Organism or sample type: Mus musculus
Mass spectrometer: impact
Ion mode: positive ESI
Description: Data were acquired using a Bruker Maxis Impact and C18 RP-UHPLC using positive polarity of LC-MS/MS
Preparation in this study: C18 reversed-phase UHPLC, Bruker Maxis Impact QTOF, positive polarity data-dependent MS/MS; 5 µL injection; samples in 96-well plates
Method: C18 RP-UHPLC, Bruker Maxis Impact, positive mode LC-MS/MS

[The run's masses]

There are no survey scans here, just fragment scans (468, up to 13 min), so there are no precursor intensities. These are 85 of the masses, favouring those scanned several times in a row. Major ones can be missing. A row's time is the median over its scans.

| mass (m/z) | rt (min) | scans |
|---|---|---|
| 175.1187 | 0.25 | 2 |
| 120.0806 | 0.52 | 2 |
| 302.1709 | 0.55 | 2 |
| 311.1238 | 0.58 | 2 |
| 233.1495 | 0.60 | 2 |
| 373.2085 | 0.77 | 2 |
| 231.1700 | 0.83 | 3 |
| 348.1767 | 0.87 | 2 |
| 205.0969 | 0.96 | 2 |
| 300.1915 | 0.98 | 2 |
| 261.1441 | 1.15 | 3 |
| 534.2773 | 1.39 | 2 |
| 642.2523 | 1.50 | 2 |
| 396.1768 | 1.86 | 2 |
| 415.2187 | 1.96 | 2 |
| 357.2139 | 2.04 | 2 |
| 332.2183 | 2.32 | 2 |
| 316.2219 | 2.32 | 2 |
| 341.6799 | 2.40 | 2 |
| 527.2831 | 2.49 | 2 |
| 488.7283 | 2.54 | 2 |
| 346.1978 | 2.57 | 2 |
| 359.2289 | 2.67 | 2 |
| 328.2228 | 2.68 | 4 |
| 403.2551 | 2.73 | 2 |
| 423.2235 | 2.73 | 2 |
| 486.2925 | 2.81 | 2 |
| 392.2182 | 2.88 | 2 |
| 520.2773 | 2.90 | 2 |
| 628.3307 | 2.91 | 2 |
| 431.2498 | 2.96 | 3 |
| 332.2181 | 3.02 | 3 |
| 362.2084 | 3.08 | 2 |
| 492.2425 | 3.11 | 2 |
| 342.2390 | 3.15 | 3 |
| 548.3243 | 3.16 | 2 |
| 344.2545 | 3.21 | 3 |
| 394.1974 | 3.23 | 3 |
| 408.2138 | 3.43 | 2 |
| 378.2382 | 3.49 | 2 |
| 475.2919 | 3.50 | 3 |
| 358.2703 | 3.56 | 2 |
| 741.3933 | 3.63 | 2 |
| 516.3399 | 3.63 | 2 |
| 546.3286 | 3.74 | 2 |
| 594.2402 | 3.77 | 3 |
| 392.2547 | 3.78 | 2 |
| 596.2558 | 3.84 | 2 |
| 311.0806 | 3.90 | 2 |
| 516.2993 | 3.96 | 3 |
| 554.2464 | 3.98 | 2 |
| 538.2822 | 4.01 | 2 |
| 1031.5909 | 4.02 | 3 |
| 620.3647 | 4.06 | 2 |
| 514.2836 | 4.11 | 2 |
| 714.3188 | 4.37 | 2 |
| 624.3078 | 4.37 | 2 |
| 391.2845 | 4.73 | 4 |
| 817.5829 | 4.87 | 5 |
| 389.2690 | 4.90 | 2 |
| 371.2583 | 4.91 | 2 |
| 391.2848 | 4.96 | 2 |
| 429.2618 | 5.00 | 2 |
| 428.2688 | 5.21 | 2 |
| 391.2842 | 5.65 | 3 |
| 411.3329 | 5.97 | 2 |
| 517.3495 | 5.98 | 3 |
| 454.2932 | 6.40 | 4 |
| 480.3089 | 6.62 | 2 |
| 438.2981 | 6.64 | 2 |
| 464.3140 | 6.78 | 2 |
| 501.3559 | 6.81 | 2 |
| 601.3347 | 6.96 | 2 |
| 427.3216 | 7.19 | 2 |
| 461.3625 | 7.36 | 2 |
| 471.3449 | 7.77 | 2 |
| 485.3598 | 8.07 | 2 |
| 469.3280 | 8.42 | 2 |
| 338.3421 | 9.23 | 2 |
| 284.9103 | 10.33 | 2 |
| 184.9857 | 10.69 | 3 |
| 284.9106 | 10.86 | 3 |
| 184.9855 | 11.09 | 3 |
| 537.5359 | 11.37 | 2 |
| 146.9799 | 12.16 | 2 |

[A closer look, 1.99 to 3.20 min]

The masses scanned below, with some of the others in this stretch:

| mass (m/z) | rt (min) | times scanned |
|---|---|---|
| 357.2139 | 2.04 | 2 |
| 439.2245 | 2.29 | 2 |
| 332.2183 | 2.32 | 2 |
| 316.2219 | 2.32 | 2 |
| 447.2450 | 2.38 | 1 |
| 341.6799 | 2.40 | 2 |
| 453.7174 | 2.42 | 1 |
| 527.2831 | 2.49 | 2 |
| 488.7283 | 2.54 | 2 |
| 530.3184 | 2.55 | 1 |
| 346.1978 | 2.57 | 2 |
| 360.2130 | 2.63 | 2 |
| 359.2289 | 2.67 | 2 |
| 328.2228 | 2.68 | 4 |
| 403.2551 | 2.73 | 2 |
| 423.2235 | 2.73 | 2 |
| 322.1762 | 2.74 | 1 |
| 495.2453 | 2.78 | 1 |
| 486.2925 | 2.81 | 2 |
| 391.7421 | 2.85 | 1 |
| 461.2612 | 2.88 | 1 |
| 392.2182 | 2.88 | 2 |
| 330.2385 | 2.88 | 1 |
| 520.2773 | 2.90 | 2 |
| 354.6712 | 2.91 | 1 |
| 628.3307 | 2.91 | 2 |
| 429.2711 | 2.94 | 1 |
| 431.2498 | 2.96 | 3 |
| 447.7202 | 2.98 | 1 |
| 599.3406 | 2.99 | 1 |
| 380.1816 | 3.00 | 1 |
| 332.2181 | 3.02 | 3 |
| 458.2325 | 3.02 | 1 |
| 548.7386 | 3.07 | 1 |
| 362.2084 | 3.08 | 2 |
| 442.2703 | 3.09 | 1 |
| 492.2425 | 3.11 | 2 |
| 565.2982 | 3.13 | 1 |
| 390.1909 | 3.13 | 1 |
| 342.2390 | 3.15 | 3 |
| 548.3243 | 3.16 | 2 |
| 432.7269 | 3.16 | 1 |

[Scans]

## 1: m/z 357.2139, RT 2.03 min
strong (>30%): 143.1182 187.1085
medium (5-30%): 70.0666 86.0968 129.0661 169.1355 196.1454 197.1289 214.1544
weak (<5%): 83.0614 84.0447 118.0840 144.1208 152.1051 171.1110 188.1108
C16H29N4O5+; most likely C16H28N4O5 as [M+H]+. No structure assigned. Class: Polypeptides.
Possible structures for C16H28N4O5 [M+H]+ (probability):
  CCC(C)C(NC(=O)CN)C(=O)N1CCCC1C(=O)NC(C)C(=O)O (in silico) (0.08)
  CC(C)CC(NC(=O)CN)C(=O)N1CCCC1C(=O)NC(C)C(=O)O (in silico) (0.04)
  other (0.88)

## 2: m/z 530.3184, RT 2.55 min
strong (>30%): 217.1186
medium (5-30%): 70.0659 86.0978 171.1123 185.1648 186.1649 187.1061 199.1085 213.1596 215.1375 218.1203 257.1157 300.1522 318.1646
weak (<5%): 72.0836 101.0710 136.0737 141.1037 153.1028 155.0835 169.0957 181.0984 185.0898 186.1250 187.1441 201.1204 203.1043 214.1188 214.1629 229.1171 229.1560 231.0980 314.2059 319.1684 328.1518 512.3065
Peaks explained: 318.1646 C13H24N3O6+, 217.1186 C9H17N2O4+, 213.1596 C11H21N2O2+, 185.1648 C10H21N2O+, 171.1123 C8H15N2O2+, 70.0659 C4H8N+. Best ion formula, uncertain: C24H44N5O8+.

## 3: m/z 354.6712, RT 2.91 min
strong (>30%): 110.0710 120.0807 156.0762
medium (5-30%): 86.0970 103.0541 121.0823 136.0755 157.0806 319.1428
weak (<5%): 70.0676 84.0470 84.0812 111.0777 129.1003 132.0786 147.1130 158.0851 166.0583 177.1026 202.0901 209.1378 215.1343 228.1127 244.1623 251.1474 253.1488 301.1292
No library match. No formula scored well. Low-mass fragments fit 136.0755 C8H10NO+, 110.0710 C5H8N3+, 103.0541 C8H7+. Possible markers: 136.0755 (tyrosine immonium), 110.0710 (histidine immonium).

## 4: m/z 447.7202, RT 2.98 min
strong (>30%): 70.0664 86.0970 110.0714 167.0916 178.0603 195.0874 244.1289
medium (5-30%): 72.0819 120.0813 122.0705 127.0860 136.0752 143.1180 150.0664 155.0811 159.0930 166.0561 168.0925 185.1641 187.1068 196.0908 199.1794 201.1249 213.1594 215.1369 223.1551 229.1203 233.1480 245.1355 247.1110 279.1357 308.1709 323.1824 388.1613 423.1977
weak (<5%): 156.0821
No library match. No formula scored well. Low-mass fragments fit 167.0916 C6H15O5+, 155.0811 C7H11N2O2+, 136.0752 C8H10NO+, 127.0860 C6H11N2O+, 110.0714 C5H8N3+. Possible markers: 110.0714 (histidine immonium).

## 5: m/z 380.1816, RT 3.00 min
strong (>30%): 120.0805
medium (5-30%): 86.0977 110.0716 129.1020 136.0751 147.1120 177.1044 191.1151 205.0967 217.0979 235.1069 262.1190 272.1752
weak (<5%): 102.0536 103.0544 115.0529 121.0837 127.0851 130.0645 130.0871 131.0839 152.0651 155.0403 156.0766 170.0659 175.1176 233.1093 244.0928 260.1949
Assigned ions: 205.0967 C11H13N2O2+, 147.1120 C6H15N2O2+, 136.0751 C8H10NO+, 110.0716 C5H8N3+. C18H26N3O6+; most likely C18H25N3O6 as [M+H]+. No structure assigned.
Possible structures for C18H25N3O6 [M+H]+ (probability):
  Phe-Asp-Val, CC(C)C(NC(=O)C(CC(=O)O)NC(=O)C(N)Cc1ccccc1)C(=O)O (0.06)
  CCC(C)C(NC(=O)C(NC(=O)C(N)Cc1ccccc1)C(=O)O)C(=O)O (in silico) (0.06)
  other (0.88)

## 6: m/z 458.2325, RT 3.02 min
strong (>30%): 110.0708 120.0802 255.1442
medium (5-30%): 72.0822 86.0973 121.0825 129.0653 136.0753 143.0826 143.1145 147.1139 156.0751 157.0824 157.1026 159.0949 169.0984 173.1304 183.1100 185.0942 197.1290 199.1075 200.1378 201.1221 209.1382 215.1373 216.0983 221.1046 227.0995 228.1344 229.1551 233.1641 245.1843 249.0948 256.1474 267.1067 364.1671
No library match. No formula scored well. Low-mass fragments fit 136.0753 C8H10NO+, 129.0653 C5H9N2O2+, 110.0708 C5H8N3+. Possible markers: 110.0708 (histidine immonium).

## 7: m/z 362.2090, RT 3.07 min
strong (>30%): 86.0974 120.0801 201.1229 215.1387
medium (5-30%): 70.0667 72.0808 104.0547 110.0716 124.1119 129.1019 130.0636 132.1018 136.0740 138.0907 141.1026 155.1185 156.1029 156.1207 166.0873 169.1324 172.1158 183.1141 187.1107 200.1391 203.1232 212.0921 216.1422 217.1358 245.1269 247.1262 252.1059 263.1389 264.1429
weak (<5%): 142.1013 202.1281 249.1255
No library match. No formula scored well. Low-mass fragments fit 138.0907 C8H12NO+, 132.1018 C6H14NO2+, 129.1019 C6H13N2O+, 124.1119 C8H14N+, 72.0808 C4H10N+.

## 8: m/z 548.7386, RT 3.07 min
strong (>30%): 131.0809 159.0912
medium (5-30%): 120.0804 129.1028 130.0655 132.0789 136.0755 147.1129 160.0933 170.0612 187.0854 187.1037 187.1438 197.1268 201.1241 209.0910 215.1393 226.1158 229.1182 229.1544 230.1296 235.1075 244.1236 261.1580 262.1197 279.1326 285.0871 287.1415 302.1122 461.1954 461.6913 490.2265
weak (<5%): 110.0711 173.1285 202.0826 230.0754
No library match. No formula scored well. Low-mass fragments fit 159.0912 C10H11N2+, 147.1129 C6H15N2O2+, 136.0755 C8H10NO+, 131.0809 C5H11N2O2+, 130.0655 C9H8N+. Possible markers: 159.0912 (tryptophan immonium).

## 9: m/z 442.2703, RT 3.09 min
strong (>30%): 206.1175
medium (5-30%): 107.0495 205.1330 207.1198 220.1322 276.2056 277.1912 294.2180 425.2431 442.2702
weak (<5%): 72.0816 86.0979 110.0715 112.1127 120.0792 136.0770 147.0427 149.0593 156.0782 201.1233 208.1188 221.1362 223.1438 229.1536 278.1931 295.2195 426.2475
Peaks explained: 206.1175 C12H16NO2+, 205.1330 C12H17N2O+. C25H36N3O4+; most likely C25H35N3O4 as [M+H]+. No structure assigned.
Possible structures for C25H35N3O4 [M+H]+ (probability):
  NCCCCN(CCCNC(=O)CCc1ccc(O)cc1)C(=O)CCc1ccc(O)cc1 (in silico) (0.11)
  O=C(CCc1ccc(O)cc1)NCCCCNCCCNC(=O)CCc1ccc(O)cc1 (in silico) (0.05)
  other (0.84)

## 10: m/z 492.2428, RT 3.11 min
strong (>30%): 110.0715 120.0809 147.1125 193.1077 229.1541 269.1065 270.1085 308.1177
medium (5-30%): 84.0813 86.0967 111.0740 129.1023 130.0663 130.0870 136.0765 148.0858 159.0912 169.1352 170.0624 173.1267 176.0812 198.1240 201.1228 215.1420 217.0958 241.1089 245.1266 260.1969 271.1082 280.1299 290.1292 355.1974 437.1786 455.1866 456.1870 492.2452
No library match. No formula scored well. Low-mass fragments fit 159.0912 C10H11N2+, 147.1125 C6H15N2O2+, 129.1023 C6H13N2O+, 110.0715 C5H8N3+, 86.0967 C5H12N+. Possible markers: 159.0912 (tryptophan immonium), 110.0715 (histidine immonium), 86.0967 (leucine or isoleucine immonium).

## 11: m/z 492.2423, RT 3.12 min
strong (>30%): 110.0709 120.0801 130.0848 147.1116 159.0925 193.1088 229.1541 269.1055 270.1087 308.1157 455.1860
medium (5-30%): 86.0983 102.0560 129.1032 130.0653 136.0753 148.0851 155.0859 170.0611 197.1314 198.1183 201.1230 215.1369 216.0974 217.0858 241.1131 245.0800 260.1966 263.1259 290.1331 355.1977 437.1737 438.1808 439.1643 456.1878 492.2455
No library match. No formula scored well. Low-mass fragments fit 136.0753 C8H10NO+, 130.0653 C9H8N+, 110.0709 C5H8N3+. Possible markers: 136.0753 (tyrosine immonium), 110.0709 (histidine immonium).

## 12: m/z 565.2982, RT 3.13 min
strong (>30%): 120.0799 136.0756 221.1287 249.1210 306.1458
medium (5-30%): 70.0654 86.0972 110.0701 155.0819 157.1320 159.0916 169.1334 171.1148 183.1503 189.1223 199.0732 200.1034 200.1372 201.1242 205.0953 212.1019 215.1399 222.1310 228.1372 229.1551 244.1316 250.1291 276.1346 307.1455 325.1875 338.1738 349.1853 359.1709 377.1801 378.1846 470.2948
C26H41N6O8+; most likely C26H40N6O8 as [M+H]+. No structure assigned. A better scan would help confirm this.

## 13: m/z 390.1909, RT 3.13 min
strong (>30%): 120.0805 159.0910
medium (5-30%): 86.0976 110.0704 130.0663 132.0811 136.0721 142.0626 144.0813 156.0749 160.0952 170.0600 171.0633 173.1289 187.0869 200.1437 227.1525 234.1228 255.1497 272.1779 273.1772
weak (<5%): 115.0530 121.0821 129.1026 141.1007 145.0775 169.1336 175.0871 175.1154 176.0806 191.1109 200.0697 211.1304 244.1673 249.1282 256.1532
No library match. No formula scored well. Low-mass fragments fit 159.0910 C10H11N2+, 132.0811 C9H10N+. Possible markers: 159.0910 (tryptophan immonium).

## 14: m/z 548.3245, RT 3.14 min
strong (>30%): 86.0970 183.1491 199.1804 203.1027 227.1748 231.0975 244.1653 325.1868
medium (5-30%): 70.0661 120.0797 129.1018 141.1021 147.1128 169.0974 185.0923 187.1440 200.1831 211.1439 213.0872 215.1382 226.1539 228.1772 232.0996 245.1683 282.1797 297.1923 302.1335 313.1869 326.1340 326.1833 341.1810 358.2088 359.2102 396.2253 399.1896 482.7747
Best ion formula, uncertain: C27H50NO8S+. This spectrum alone may not be enough to confirm it. Some main peaks are unassigned, so the spectrum may be mixed.

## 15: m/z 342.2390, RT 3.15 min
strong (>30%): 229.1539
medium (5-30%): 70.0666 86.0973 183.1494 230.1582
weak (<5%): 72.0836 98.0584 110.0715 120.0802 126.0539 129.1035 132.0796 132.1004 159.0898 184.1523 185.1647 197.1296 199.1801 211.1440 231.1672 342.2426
C17H32N3O4+; most likely C17H31N3O4 as [M+H]+. No structure assigned. A better scan would help confirm this.

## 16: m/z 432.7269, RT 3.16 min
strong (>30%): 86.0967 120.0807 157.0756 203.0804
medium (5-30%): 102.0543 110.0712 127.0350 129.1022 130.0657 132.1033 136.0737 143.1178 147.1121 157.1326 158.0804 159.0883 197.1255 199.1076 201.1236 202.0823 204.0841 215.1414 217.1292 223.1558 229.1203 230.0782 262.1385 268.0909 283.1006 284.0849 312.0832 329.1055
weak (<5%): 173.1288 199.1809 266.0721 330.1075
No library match. No formula scored well. Low-mass fragments fit 157.0756 C10H9N2+, 147.1121 C6H15N2O2+, 110.0712 C5H8N3+, 102.0543 C4H8NO2+, 86.0967 C5H12N+. Possible markers: 86.0967 (leucine or isoleucine immonium).

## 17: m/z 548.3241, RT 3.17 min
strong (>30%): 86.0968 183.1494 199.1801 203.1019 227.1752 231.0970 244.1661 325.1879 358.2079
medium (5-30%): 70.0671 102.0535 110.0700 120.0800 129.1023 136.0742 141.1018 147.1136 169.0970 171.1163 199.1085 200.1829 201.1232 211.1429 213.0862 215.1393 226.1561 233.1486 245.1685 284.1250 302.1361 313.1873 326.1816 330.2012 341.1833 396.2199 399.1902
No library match. No formula scored well. Low-mass fragments fit 171.1163 C13H15+, 169.0970 C8H13N2O2+, 141.1018 C7H13N2O+, 129.1023 C6H13N2O+, 86.0968 C5H12N+. Possible markers: 86.0968 (leucine or isoleucine immonium).

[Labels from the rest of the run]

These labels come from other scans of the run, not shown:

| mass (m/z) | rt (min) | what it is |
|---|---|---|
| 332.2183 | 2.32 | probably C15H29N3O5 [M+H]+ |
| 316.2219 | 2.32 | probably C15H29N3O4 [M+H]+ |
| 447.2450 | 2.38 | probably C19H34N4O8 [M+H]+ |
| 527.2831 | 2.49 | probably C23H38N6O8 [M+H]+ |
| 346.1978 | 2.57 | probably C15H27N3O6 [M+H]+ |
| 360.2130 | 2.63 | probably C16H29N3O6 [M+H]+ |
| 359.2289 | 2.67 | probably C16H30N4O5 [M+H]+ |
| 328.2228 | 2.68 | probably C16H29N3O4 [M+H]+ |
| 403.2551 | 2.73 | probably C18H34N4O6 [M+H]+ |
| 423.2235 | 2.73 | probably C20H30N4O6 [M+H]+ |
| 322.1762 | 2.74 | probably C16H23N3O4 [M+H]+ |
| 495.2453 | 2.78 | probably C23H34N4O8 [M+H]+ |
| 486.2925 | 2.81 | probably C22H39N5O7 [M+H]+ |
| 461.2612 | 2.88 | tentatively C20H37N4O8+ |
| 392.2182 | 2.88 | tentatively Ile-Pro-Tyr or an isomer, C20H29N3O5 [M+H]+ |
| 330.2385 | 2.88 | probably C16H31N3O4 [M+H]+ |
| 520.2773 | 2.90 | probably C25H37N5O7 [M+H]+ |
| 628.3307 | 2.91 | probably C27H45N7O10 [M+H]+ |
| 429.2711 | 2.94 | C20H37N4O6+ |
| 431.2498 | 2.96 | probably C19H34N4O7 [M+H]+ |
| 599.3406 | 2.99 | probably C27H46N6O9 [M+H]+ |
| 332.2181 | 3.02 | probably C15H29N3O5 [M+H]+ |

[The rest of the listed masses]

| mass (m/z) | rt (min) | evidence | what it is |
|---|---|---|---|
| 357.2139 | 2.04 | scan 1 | probably C16H28N4O5 [M+H]+ |
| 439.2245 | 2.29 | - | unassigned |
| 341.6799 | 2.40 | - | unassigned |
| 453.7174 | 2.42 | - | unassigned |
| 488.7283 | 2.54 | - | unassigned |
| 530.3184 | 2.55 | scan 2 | tentatively C24H44N5O8+ |
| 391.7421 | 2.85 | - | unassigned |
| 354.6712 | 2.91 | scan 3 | unassigned |
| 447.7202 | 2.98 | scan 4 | unassigned |
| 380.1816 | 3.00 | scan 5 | probably C18H25N3O6 [M+H]+ |
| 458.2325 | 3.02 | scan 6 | unassigned |
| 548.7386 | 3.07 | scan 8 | unassigned |
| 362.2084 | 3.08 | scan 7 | unassigned |
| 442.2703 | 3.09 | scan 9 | probably C25H35N3O4 [M+H]+ |
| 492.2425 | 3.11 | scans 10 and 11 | unassigned |
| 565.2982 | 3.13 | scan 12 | probably C26H40N6O8 [M+H]+ |
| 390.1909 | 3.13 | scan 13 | unassigned |
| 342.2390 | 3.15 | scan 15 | probably C17H31N3O4 [M+H]+ |
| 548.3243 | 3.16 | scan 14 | tentatively C27H50NO8S+ (the spectrum may be mixed) |
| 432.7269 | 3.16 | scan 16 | unassigned |